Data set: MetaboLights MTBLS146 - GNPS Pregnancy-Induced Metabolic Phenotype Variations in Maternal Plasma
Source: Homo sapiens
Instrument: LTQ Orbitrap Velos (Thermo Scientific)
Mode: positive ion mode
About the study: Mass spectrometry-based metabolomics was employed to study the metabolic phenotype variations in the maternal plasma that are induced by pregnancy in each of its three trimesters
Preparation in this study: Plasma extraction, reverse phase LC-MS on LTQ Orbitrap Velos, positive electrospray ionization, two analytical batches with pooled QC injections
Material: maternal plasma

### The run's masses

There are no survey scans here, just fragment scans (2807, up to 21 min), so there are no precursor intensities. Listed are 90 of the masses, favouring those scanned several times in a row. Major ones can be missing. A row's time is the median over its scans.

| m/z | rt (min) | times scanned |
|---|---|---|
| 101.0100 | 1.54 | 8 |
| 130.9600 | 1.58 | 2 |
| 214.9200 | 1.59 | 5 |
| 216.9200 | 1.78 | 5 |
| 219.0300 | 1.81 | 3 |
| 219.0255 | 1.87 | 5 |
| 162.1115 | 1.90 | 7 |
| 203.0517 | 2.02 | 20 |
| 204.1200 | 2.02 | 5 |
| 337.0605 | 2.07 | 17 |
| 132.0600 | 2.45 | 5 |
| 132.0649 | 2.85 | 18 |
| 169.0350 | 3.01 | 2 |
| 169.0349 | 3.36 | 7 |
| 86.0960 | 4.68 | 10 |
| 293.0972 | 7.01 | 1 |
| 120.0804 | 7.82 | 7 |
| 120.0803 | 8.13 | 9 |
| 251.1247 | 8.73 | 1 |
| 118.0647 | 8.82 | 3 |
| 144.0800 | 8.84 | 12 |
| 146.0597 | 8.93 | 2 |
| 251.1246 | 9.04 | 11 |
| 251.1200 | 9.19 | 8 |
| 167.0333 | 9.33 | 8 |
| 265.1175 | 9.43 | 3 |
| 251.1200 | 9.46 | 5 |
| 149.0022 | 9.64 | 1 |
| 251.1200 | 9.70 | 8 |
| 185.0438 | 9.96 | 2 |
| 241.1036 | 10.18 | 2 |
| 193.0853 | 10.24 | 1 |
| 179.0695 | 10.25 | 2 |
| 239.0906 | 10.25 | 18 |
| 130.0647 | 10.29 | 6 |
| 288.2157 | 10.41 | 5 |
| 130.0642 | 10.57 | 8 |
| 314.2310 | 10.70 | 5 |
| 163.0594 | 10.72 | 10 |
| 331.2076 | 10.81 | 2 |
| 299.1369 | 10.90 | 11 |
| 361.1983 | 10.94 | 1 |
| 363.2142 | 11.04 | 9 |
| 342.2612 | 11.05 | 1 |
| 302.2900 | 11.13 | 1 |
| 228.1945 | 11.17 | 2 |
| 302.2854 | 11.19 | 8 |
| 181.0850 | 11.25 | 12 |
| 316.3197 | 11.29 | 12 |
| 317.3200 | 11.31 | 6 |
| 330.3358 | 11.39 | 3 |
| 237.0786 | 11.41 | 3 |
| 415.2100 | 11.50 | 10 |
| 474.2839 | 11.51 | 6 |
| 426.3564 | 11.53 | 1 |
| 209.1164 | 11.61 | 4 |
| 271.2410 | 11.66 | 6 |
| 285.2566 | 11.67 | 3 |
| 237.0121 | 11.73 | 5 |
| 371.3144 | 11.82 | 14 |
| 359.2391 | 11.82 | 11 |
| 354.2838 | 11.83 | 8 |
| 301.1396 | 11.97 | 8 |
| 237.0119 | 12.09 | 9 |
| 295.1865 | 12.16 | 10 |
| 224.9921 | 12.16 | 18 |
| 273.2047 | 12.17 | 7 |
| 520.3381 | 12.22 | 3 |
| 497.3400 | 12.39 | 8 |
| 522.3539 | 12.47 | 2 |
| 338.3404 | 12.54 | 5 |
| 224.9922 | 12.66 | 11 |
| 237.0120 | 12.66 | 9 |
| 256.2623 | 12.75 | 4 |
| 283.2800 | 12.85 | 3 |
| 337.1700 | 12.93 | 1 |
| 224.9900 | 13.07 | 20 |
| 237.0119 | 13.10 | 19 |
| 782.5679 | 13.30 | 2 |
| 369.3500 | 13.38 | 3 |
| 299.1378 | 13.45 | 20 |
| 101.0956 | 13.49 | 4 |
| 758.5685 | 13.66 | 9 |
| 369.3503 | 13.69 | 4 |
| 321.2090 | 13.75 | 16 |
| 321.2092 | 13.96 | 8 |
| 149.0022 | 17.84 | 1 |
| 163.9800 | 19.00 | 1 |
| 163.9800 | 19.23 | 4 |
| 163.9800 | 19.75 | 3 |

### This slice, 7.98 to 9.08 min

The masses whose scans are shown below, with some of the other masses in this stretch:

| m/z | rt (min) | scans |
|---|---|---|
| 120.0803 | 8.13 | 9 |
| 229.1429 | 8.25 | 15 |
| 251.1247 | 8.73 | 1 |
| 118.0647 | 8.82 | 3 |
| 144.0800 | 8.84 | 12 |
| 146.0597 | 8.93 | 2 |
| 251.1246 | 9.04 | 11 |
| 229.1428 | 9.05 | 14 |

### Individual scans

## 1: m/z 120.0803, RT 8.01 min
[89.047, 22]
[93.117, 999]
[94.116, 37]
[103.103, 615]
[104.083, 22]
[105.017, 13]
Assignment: Best ion formula, uncertain: C8H10N+. This scan alone may not settle the call. Some main peaks are unassigned, so the spectrum may be mixed.

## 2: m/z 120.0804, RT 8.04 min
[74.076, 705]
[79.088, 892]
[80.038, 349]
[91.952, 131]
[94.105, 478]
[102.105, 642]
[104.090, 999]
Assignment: Best ion formula, uncertain: C8H10N+. This scan alone may not settle the call. Some main peaks are unassigned, so the spectrum may be mixed.

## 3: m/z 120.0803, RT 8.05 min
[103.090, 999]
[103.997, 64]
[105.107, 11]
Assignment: Best ion formula, uncertain: C8H10N+. This scan alone may not settle the call. Some main peaks are unassigned, so the spectrum may be mixed.

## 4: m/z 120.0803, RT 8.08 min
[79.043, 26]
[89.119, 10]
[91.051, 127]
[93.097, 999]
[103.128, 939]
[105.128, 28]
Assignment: Ion formula C8H10N+; adduct and structure open. This scan alone may not settle the call. Some main peaks are unassigned, so the spectrum may be mixed.

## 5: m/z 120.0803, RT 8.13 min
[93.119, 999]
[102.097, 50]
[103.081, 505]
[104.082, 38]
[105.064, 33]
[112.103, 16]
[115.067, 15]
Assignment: Best ion formula, uncertain: C8H10N+. This scan alone may not settle the call. Some main peaks are unassigned, so the spectrum may be mixed.

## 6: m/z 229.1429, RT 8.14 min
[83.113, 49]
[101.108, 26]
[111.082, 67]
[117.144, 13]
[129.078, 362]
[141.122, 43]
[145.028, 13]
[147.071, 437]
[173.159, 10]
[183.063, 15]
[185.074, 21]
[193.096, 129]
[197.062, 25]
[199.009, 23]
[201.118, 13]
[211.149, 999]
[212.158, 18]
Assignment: Best ion formula, uncertain: C12H21O4+. This scan alone may not settle the call. Some main peaks are unassigned, so the spectrum may be mixed.

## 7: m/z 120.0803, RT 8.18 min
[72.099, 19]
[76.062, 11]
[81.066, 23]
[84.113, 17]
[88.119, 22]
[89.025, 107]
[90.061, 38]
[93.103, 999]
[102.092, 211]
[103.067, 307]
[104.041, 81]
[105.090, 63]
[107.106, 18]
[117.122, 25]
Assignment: Best ion formula, uncertain: C8H10N+. This scan alone may not settle the call. Some main peaks are unassigned, so the spectrum may be mixed.

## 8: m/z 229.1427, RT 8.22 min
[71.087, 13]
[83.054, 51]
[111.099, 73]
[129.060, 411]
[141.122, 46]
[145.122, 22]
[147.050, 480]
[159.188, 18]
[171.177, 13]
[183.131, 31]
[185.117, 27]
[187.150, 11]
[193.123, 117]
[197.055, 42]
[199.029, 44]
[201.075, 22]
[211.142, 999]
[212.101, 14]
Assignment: Best ion formula, uncertain: C12H21O4+. This scan alone may not settle the call. Some main peaks are unassigned, so the spectrum may be mixed.

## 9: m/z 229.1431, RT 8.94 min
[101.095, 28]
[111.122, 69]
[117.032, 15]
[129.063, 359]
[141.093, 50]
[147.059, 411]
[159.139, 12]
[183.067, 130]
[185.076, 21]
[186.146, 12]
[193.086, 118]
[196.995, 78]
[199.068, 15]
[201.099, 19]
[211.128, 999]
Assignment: Best ion formula, uncertain: C12H21O4+. This scan alone may not settle the call. Some main peaks are unassigned, so the spectrum may be mixed.

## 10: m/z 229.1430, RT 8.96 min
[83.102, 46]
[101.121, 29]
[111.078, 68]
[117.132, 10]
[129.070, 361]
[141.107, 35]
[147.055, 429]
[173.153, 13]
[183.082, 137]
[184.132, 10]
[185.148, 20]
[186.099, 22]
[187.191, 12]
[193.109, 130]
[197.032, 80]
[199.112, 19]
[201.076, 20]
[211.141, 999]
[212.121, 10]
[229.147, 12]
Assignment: Best ion formula, uncertain: C12H21O4+. This scan alone may not settle the call. Some main peaks are unassigned, so the spectrum may be mixed.

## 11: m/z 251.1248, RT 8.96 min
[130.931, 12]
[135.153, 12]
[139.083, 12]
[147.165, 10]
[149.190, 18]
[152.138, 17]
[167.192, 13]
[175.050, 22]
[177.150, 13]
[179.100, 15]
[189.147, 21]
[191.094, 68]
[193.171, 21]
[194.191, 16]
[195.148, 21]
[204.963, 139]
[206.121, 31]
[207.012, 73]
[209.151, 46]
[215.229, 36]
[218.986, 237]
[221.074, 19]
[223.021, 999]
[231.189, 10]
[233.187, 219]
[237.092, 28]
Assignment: Best ion formula, uncertain: C12H20NaO4+. Another ion of the same compound would help confirm this. Some main peaks are unassigned, so the spectrum may be mixed.

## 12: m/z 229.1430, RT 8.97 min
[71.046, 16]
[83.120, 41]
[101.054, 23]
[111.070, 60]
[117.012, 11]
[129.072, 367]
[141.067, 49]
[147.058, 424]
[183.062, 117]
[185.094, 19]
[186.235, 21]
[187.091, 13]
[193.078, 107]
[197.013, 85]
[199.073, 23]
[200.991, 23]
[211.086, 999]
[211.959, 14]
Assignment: Ion formula C12H21O4+; adduct and structure open. This scan alone may not settle the call. Some main peaks are unassigned, so the spectrum may be mixed.

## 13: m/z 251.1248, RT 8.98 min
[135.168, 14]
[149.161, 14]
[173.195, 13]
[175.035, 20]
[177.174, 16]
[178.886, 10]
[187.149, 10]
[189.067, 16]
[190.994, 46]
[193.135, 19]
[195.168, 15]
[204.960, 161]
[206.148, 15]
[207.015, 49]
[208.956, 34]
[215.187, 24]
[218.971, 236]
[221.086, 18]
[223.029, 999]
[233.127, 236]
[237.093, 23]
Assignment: Best ion formula, uncertain: C12H20NaO4+. Another ion of the same compound would help confirm this. Some main peaks are unassigned, so the spectrum may be mixed.

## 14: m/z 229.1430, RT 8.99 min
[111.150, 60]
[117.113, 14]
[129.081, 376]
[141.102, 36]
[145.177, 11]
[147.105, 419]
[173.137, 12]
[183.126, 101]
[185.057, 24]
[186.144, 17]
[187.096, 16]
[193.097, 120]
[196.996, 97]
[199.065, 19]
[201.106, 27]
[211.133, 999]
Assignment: Best ion formula, uncertain: C12H21O4+. This scan alone may not settle the call. Some main peaks are unassigned, so the spectrum may be mixed.

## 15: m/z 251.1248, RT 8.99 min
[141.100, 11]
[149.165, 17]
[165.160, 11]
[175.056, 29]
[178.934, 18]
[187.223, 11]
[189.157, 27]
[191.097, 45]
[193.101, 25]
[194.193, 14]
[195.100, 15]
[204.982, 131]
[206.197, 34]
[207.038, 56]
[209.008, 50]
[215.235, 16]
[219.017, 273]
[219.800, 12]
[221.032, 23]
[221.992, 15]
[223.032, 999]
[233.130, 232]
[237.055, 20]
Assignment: Best ion formula, uncertain: C12H20NaO4+. Another ion of the same compound would help confirm this. Some main peaks are unassigned, so the spectrum may be mixed.

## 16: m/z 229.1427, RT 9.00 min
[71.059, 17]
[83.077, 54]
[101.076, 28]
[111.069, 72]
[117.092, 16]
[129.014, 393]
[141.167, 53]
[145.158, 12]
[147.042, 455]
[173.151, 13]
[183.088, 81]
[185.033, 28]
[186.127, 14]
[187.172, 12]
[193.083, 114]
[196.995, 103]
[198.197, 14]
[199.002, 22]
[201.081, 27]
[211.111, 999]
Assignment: Best ion formula, uncertain: C12H21O4+. This scan alone may not settle the call. Some main peaks are unassigned, so the spectrum may be mixed.

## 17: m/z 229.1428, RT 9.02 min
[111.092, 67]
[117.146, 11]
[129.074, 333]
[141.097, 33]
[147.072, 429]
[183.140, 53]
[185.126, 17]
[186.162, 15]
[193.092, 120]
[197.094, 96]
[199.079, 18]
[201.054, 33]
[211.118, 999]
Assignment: Best ion formula, uncertain: C12H21O4+. This scan alone may not settle the call. Some main peaks are unassigned, so the spectrum may be mixed.

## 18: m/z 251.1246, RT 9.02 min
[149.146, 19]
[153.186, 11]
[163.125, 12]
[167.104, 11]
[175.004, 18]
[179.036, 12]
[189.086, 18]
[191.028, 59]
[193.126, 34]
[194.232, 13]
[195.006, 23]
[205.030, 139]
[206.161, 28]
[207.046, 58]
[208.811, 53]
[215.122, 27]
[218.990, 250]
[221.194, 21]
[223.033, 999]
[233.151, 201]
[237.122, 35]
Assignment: Best ion formula, uncertain: C12H20NaO4+. Another ion of the same compound would help confirm this. Some main peaks are unassigned, so the spectrum may be mixed.

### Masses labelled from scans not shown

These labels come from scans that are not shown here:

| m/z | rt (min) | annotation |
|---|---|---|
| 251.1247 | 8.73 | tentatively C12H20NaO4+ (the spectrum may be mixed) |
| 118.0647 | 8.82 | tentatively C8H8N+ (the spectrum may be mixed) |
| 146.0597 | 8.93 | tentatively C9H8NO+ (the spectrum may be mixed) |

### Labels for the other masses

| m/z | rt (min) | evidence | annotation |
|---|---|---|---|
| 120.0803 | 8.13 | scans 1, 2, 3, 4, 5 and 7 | tentatively C8H10N+ (the spectrum may be mixed) |
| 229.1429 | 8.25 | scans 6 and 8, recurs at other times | tentatively C12H21O4+ (the spectrum may be mixed) (perhaps background, or a peak's tail) |
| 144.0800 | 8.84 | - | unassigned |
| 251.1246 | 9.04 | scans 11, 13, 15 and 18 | tentatively C12H20NaO4+ (the spectrum may be mixed) |
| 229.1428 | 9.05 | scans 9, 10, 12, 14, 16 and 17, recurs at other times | tentatively C12H21O4+ (the spectrum may be mixed) (perhaps background, or a peak's tail) |